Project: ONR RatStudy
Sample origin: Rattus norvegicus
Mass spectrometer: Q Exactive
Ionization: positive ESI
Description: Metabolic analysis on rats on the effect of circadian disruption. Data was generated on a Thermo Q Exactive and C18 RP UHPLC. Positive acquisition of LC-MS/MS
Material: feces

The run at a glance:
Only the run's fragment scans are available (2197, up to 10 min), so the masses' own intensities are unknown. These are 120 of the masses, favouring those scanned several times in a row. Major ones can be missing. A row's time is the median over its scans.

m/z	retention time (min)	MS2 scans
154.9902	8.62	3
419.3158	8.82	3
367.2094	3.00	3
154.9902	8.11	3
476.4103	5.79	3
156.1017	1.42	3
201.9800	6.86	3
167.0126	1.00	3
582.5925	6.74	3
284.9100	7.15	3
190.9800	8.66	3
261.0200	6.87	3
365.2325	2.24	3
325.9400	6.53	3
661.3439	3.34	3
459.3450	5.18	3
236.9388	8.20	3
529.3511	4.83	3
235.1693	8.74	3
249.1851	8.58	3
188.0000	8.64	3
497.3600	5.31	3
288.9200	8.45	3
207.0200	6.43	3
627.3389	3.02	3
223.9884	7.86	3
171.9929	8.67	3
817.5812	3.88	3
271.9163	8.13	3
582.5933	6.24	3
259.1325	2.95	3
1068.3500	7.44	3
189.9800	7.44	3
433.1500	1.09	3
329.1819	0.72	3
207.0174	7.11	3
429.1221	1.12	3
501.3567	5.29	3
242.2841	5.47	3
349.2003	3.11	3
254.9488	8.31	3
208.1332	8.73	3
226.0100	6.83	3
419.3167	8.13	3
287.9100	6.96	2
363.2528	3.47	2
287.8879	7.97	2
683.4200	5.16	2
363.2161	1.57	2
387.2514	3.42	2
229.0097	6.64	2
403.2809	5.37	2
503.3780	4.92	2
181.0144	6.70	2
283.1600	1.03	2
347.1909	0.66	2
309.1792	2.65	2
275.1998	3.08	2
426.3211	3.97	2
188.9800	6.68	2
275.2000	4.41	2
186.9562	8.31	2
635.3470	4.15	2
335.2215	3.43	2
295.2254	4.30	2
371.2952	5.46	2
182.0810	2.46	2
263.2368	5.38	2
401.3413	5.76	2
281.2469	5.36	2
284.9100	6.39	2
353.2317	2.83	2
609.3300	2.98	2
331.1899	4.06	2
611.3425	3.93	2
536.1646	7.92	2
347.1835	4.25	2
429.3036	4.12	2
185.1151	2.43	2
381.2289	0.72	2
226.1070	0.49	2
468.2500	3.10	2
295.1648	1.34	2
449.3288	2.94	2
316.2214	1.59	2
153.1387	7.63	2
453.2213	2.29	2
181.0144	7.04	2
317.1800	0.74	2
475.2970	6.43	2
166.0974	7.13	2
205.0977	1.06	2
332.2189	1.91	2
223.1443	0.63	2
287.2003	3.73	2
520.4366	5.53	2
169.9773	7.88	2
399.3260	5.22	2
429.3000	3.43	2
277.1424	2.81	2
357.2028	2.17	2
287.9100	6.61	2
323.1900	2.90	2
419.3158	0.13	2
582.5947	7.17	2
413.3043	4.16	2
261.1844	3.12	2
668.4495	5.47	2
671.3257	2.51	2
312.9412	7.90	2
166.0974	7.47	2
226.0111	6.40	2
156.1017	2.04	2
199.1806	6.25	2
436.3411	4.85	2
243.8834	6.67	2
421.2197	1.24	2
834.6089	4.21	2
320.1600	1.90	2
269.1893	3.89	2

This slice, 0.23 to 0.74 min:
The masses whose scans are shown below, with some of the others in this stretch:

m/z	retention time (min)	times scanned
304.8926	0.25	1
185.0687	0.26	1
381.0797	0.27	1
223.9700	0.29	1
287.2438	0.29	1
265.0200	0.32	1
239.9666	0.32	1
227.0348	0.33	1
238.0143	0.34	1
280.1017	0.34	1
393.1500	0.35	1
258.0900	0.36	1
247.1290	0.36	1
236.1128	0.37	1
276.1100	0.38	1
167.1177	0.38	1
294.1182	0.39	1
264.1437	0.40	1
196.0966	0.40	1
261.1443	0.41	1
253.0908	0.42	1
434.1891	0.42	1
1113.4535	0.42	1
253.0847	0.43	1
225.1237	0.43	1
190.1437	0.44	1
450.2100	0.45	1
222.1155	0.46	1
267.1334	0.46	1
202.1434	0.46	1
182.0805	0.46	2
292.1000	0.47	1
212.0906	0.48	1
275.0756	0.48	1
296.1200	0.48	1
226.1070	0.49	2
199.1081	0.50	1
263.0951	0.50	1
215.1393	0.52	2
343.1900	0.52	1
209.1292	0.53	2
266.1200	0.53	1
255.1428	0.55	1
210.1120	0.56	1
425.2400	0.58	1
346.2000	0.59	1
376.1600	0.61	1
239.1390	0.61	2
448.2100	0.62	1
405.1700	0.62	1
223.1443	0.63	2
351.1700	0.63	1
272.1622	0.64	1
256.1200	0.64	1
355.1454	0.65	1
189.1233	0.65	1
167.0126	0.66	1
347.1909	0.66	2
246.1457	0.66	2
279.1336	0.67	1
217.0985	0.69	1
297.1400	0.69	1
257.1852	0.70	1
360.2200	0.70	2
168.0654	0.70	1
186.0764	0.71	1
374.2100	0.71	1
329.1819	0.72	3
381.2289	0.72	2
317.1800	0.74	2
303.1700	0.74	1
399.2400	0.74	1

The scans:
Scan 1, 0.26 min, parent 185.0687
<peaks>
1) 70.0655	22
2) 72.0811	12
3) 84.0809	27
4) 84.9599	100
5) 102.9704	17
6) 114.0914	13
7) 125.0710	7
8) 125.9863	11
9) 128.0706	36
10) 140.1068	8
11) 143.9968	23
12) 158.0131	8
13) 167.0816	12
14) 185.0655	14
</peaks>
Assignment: By mass alone: 72.0811 C4H10N+, 70.0655 C4H8N+. Possible markers: 70.0655 (proline immonium).

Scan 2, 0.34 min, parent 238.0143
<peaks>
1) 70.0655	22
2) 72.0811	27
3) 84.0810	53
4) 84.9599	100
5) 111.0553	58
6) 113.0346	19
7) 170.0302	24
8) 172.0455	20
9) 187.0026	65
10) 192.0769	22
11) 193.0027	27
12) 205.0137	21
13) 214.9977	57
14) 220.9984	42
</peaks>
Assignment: By mass alone: 113.0346 C4H5N2O2+.

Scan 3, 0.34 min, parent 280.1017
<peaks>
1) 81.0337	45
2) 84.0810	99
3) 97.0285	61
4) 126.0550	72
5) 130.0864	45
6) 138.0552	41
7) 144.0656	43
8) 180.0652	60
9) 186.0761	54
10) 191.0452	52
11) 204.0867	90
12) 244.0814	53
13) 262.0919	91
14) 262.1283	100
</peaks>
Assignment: Best ion formula, uncertain: C10H18NO8+.
Peaks: 262.0919: C10H16NO7+; 244.0814: C10H14NO6+; 204.0867: C8H14NO5+; 186.0761: C8H12NO4+; 180.0652: C9H10NO3+; 144.0656: C6H10NO3+; 138.0552: C7H8NO2+; 130.0864: C6H12NO2+; 126.0550: C6H8NO2+; 97.0285: C5H5O2+; 84.0810: C5H10N+; 81.0337: C5H5O+

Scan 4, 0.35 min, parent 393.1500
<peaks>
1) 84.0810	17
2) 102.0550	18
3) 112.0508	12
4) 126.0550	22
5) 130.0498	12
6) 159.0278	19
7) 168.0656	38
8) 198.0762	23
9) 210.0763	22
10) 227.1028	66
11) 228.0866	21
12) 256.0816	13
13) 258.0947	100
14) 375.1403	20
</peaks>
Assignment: Best ion formula, uncertain: C15H25N2O10+.
Peaks: 375.1403: C15H23N2O9+; 256.0816: C11H14NO6+; 228.0866: C10H14NO5+; 227.1028: C10H15N2O4+; 210.0763: C10H12NO4+; 198.0762: C9H12NO4+; 168.0656: C8H10NO3+; 159.0278: C6H7O5+; 130.0498: C5H8NO3+; 126.0550: C6H8NO2+; 102.0550: C4H8NO2+; 84.0810: C5H10N+

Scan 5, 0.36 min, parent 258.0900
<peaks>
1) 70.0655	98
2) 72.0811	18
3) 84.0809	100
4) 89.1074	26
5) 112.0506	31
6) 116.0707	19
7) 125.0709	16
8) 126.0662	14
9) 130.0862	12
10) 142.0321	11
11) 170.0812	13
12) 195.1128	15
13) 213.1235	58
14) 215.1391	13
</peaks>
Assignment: By mass alone: 116.0707 C5H10NO2+, 89.1074 C4H13N2+, 84.0809 C5H10N+, 72.0811 C4H10N+, 70.0655 C4H8N+. Possible markers: 84.0809 (lysine or pipecolate immonium), 70.0655 (proline immonium).

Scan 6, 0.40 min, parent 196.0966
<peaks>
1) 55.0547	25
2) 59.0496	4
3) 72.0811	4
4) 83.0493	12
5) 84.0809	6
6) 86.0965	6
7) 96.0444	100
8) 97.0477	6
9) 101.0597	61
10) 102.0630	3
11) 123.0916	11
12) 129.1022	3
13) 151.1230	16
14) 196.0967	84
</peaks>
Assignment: Likely formula C10H13NO3 ([M+H]+, ion C10H14NO3+).
Chance of each structure for C10H13NO3 [M+H]+: 5-(4-oxo-1-pyridinyl)pentanoic acid, O=C(O)CCCCn1ccc(=O)cc1 (10%); none of these (90%)
Peaks: 196.0967: C10H14NO3+ (precursor); 101.0597: C5H9O2+; 96.0444: C5H6NO+; 84.0809: C5H10N+; 83.0493: C5H7O+; 59.0496: C3H7O+; 55.0547: C4H7+

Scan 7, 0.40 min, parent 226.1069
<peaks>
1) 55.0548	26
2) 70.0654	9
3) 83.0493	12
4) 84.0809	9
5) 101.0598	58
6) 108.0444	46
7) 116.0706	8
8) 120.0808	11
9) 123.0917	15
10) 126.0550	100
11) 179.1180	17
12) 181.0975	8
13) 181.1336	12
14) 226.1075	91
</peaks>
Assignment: Likely formula C11H15NO4 ([M+H]+, ion C11H16NO4+).
Chance of each structure for C11H15NO4 [M+H]+: 5-(3-hydroxy-2-methyl-4-oxo-1-pyridinyl)pentanoic acid, Cc1c(O)c(=O)ccn1CCCCC(=O)O (24%); none of these (76%)
Peaks: 226.1075: C11H16NO4+ (precursor); 126.0550: C6H8NO2+; 120.0808: C8H10N+; 116.0706: C5H10NO2+; 108.0444: C6H6NO+; 101.0598: C5H9O2+; 84.0809: C5H10N+; 83.0493: C5H7O+; 70.0654: C4H8N+; 55.0548: C4H7+

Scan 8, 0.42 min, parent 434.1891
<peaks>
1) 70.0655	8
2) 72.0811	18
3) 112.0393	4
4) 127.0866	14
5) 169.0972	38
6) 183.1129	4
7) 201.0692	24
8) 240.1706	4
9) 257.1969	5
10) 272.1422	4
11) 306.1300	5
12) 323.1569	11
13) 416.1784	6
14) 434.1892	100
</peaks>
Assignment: Likely formula C17H31N5O4S2 ([M+H]+, ion C17H32N5O4S2+). Class: Carboxylic acids and derivatives.
Peaks: 434.1892: C17H32N5O4S2+ (precursor); 416.1784: C17H30N5O3S2+; 323.1569: C12H27N4O2S2+; 306.1300: C12H24N3O2S2+; 272.1422: C12H22N3O2S+; 257.1969: C12H25N4O2+; 240.1706: C12H22N3O2+; 183.1129: C9H15N2O2+; 169.0972: C8H13N2O2+; 127.0866: C6H11N2O+; 112.0393: C5H6NO2+; 72.0811: C4H10N+; 70.0655: C4H8N+

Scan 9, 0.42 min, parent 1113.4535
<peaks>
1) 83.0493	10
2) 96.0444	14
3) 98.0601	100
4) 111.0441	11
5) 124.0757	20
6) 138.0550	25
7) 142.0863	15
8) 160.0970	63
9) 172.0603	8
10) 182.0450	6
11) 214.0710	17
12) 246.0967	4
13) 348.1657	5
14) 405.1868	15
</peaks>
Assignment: By mass alone: 160.0970 C7H14NO3+, 83.0493 C5H7O+.

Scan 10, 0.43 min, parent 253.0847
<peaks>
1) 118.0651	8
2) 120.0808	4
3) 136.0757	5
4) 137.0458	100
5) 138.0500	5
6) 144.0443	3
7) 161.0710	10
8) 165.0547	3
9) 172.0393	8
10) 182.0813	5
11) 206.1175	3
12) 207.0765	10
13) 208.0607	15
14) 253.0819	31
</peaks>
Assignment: Candidate ion formulas, none certain: C11H14ClN4O+, score 0.17. By mass alone: 118.0651 C8H8N+.

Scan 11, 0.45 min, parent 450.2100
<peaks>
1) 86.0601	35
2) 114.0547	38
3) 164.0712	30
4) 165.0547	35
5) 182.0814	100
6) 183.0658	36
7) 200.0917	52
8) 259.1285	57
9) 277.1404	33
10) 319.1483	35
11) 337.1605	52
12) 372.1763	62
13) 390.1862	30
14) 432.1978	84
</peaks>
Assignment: Candidate ion formulas, none certain: C18H32N3O10+, score 0.16. Losses from the precursor: H2O to 432.1978. By mass alone: 114.0547 C5H8NO2+, 86.0601 C4H8NO+.

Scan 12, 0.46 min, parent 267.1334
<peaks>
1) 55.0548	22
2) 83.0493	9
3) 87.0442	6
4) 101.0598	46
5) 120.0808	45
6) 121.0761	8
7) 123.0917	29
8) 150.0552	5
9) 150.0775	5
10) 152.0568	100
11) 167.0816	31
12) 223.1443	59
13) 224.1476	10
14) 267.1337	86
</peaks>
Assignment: Best ion formula, uncertain: C13H19N2O4+. This ion alone may not settle the call.
Peaks: 267.1337: C13H19N2O4+ (precursor); 223.1443: C12H19N2O2+; 167.0816: C8H11N2O2+; 150.0552: C8H8NO2+; 123.0917: C7H11N2+; 121.0761: C7H9N2+; 120.0808: C8H10N+; 101.0598: C5H9O2+; 87.0442: C4H7O2+; 83.0493: C5H7O+; 55.0548: C4H7+

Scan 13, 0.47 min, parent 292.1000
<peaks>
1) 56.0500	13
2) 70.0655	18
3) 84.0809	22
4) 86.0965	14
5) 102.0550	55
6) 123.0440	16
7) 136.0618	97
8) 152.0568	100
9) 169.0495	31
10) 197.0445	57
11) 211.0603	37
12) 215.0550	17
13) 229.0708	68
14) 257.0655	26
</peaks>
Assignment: By mass alone: 102.0550 C4H8NO2+, 86.0965 C5H12N+, 84.0809 C5H10N+, 70.0655 C4H8N+, 56.0500 C3H6N+. Possible markers: 84.0809 (lysine or pipecolate immonium), 70.0655 (proline immonium).

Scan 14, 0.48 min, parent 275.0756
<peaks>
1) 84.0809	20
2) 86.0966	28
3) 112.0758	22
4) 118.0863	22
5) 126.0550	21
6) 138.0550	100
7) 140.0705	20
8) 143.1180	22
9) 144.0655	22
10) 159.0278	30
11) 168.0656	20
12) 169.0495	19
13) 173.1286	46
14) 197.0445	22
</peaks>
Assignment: Likely formula C10H12N4O4 ([M+Na]+, ion C10H12N4NaO4+). A better scan would help confirm this.
Chance of each structure for C10H12N4O4 [M+Na]+: Deoxyinosine, O=c1[nH]cnc2c1ncn2C1CC(O)C(CO)O1 (23%); none of these (77%)
Peaks: 169.0495: C8H9O4+; 168.0656: C8H10NO3+; 159.0278: C5H4N4NaO+; 144.0655: C6H10NO3+; 140.0705: C7H10NO2+; 138.0550: C7H8NO2+; 126.0550: C6H8NO2+; 112.0758: C6H10NO+; 84.0809: C5H10N+

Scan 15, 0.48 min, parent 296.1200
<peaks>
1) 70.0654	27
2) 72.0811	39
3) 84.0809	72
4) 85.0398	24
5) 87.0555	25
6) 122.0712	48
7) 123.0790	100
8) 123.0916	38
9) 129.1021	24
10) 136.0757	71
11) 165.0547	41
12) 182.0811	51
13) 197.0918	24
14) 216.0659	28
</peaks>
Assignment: Candidate ion formulas, none certain: C8H18N5O7+, score 0.16; C11H19N3NaO5+, score 0.08. By mass alone: 123.0916 C7H11N2+, 87.0555 C3H7N2O+, 85.0398 C3H5N2O+, 84.0809 C5H10N+, 72.0811 C4H10N+, 70.0654 C4H8N+. Possible markers: 84.0809 (lysine or pipecolate immonium), 70.0654 (proline immonium).

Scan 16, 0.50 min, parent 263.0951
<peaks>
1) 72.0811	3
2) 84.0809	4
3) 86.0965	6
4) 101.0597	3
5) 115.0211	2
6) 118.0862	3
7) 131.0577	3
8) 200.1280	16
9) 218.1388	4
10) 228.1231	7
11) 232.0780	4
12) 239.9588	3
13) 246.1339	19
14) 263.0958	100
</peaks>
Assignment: Best ion formula, uncertain: C12H15N4OS+. A better scan would help confirm this.

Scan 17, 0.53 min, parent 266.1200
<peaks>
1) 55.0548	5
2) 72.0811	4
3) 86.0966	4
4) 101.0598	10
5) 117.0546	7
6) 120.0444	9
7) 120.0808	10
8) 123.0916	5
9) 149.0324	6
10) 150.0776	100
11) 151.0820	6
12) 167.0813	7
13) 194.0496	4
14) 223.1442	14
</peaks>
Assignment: By mass alone: 120.0808 C8H10N+.

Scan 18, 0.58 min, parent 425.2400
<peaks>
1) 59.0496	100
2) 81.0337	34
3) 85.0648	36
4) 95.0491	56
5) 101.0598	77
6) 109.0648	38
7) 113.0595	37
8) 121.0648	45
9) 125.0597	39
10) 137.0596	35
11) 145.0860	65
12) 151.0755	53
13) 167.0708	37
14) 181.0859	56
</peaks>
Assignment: By mass alone: 101.0598 C5H9O2+, 81.0337 C5H5O+, 59.0496 C3H7O+.

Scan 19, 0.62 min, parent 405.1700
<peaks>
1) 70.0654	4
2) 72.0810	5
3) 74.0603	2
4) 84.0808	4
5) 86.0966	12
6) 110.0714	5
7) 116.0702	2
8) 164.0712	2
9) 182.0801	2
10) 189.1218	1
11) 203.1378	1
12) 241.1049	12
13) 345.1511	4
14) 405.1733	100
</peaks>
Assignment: By mass alone: 116.0702 C5H10NO2+, 86.0966 C5H12N+, 84.0808 C5H10N+, 74.0603 C3H8NO+, 72.0810 C4H10N+, 70.0654 C4H8N+. Possible markers: 86.0966 (leucine or isoleucine immonium), 84.0808 (lysine or pipecolate immonium), 70.0654 (proline immonium).

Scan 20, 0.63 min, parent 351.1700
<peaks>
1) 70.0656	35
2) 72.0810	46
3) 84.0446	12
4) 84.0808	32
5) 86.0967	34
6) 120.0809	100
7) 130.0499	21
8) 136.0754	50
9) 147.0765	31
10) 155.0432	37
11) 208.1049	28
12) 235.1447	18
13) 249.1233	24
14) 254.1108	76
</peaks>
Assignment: By mass alone: 147.0765 C5H11N2O3+, 130.0499 C5H8NO3+, 120.0809 C8H10N+, 86.0967 C5H12N+, 84.0808 C5H10N+, 84.0446 C4H6NO+, 72.0810 C4H10N+, 70.0656 C4H8N+. Possible markers: 120.0809 (phenylalanine immonium), 86.0967 (leucine or isoleucine immonium), 84.0808 (lysine or pipecolate immonium).

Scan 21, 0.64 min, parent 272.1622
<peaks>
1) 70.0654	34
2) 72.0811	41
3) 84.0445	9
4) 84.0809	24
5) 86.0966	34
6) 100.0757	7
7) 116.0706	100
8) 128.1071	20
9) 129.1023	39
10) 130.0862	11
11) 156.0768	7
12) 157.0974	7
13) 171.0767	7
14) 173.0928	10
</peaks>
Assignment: Likely formula C12H21N3O4 ([M+H]+, ion C12H22N3O4+).
Chance of each structure for C12H21N3O4 [M+H]+: Gly-Val-Pro, CC(C)C(NC(=O)CN)C(=O)N1CCCC1C(=O)O (8%); CCC(C)C(NC(N)=O)C(=O)N1CCCC1C(=O)O (in silico) (3%); none of these (89%)
Peaks: 173.0928: C7H13N2O3+; 171.0767: C7H11N2O3+; 157.0974: C7H13N2O2+; 156.0768: C6H10N3O2+; 130.0862: C6H12NO2+; 129.1023: C6H13N2O+; 128.1071: C7H14NO+; 116.0706: C5H10NO2+; 100.0757: C5H10NO+; 86.0966: C5H12N+; 84.0809: C5H10N+; 84.0445: C4H6NO+; 72.0811: C4H10N+; 70.0654: C4H8N+

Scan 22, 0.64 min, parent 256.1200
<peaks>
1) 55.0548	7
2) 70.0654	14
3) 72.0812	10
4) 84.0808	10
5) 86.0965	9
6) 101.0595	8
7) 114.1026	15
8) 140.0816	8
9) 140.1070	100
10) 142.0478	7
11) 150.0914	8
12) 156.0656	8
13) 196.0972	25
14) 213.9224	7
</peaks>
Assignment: By mass alone: 140.0816 C6H10N3O+, 86.0965 C5H12N+, 84.0808 C5H10N+, 72.0812 C4H10N+, 70.0654 C4H8N+, 55.0548 C4H7+.

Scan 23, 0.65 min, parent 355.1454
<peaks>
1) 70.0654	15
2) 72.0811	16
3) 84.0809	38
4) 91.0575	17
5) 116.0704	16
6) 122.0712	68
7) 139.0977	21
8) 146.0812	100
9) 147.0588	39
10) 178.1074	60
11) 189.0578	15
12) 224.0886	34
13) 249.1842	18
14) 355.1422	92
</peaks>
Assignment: By mass alone: 146.0812 C6H12NO3+, 116.0704 C5H10NO2+, 84.0809 C5H10N+, 72.0811 C4H10N+, 70.0654 C4H8N+. Possible markers: 84.0809 (lysine or pipecolate immonium).

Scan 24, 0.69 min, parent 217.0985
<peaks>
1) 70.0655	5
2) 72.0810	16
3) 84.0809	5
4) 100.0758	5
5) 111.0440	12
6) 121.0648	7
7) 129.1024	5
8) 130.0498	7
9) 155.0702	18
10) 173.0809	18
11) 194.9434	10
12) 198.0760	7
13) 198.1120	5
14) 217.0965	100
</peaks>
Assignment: By mass alone: 84.0809 C5H10N+, 70.0655 C4H8N+. Possible markers: 84.0809 (lysine or pipecolate immonium), 70.0655 (proline immonium).

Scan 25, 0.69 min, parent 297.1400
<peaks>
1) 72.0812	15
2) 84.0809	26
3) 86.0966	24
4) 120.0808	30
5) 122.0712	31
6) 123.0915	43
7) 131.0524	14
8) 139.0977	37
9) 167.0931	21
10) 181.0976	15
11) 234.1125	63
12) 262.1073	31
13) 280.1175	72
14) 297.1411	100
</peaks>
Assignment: By mass alone: 123.0915 C7H11N2+, 120.0808 C8H10N+, 86.0966 C5H12N+, 84.0809 C5H10N+, 72.0812 C4H10N+. Possible markers: 120.0808 (phenylalanine immonium), 86.0966 (leucine or isoleucine immonium), 84.0809 (lysine or pipecolate immonium).

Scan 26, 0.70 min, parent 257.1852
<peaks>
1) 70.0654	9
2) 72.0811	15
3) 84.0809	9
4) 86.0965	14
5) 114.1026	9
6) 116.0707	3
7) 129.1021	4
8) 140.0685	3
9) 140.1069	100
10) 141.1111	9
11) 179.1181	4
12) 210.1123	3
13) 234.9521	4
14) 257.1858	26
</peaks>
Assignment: Likely formula C13H24N2O3 ([M+H]+, ion C13H25N2O3+). Class: Carboxylic acids and derivatives.
Peaks: 257.1858: C13H25N2O3+ (precursor); 140.1069: C8H14NO+; 86.0965: C5H12N+; 84.0809: C5H10N+; 72.0811: C4H10N+; 70.0654: C4H8N+

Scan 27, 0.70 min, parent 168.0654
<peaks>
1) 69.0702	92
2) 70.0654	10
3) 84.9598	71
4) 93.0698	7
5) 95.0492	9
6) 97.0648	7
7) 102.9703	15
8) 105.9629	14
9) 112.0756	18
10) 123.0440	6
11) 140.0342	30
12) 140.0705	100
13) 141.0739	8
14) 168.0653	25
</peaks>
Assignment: Best ion formula, uncertain: C8H10NO3+.
Peaks: 168.0653: C8H10NO3+ (precursor); 140.0705: C7H10NO2+; 140.0342: C6H6NO3+; 123.0440: C7H7O2+; 112.0756: C6H10NO+; 97.0648: C6H9O+; 95.0492: C6H7O+; 93.0698: C7H9+; 70.0654: C4H8N+; 69.0702: C5H9+

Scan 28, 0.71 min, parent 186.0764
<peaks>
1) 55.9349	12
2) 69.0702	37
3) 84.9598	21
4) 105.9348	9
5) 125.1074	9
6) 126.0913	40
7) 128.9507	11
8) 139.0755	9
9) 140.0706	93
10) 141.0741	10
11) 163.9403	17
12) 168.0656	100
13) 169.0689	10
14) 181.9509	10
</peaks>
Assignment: Likely formula C8H11NO4 ([M+H]+, ion C8H12NO4+).
Peaks: 168.0656: C8H10NO3+; 140.0706: C7H10NO2+; 69.0702: C5H9+

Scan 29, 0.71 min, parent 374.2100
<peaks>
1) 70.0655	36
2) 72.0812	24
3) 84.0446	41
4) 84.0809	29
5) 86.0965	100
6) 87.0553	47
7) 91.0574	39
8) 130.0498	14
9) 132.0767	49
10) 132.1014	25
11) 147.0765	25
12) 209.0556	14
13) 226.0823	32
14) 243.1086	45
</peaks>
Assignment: Candidate ion formulas, none certain: C17H32N3O4S+, score 0.16. By mass alone: 147.0765 C5H11N2O3+, 130.0498 C5H8NO3+, 87.0553 C3H7N2O+, 86.0965 C5H12N+, 84.0809 C5H10N+, 84.0446 C4H6NO+, 72.0812 C4H10N+, 70.0655 C4H8N+. Possible markers: 86.0965 (leucine or isoleucine immonium), 84.0809 (lysine or pipecolate immonium), 84.0446 (glutamate or glutamine fragment).

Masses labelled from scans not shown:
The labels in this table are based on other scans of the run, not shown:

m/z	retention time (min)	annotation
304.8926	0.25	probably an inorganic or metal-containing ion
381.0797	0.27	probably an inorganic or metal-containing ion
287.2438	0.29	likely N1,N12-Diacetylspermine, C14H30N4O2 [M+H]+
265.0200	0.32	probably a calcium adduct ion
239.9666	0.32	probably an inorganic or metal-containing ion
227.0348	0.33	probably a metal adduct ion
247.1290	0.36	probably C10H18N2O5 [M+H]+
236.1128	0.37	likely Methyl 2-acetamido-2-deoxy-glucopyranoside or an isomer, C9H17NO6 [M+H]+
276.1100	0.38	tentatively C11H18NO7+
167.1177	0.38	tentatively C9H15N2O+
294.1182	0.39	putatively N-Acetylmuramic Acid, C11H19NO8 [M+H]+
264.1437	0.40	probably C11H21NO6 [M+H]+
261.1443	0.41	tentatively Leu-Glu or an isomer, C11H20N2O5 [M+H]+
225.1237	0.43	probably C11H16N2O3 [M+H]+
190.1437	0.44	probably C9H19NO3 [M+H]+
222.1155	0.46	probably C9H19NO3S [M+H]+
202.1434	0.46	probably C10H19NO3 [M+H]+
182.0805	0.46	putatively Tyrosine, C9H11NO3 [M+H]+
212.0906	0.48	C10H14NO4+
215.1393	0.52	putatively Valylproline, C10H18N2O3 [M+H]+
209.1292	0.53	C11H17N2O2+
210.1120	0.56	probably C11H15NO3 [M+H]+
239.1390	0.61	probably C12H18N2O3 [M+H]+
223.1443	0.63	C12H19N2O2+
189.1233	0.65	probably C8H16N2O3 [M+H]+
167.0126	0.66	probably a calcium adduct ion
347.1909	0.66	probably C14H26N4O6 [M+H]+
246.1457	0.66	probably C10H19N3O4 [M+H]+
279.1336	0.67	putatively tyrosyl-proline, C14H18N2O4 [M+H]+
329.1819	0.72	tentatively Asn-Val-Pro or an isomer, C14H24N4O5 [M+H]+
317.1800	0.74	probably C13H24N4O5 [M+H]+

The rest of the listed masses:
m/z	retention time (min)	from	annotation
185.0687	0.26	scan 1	unassigned
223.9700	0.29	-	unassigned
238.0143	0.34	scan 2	unassigned
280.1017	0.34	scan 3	tentatively C10H18NO8+
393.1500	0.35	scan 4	tentatively C15H25N2O10+
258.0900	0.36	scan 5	unassigned
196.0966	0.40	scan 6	probably C10H13NO3 [M+H]+
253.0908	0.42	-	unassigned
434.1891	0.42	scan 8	probably C17H31N5O4S2 [M+H]+
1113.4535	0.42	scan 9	unassigned
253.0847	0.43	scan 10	unassigned
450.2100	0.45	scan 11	unassigned
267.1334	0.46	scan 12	tentatively C13H19N2O4+
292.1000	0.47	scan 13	unassigned
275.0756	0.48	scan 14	probably C10H12N4O4 [M+Na]+
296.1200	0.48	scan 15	unassigned
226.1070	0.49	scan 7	probably C11H15NO4 [M+H]+
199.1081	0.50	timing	probably [M+NH4]+ of the molecule that gives 182.0805 (putatively Tyrosine)
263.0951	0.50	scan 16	tentatively C12H15N4OS+
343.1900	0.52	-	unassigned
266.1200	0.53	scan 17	unassigned
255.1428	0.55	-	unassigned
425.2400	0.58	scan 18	unassigned
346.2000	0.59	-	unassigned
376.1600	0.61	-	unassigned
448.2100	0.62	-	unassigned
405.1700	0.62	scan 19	unassigned
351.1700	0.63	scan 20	unassigned
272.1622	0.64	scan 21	probably C12H21N3O4 [M+H]+
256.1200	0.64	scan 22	unassigned
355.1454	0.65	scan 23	unassigned
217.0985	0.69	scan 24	unassigned
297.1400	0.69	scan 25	unassigned
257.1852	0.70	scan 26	probably C13H24N2O3 [M+H]+
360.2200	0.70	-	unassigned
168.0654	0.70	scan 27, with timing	probably [M+H-H2O]+ of the molecule that gives 186.0764 (C8H11NO4)
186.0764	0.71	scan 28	probably C8H11NO4 [M+H]+
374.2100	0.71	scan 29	unassigned
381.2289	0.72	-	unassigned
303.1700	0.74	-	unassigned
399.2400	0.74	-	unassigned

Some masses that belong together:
- At 0.46 min, 2 masses probably come from one molecule, putatively Tyrosine (C9H11NO3): 182.0805 [M+H]+ and 199.1081 [M+NH4]+.
- At 0.71 min, 2 masses probably come from one molecule, C8H11NO4: 186.0764 [M+H]+ and 168.0654 [M+H-H2O]+.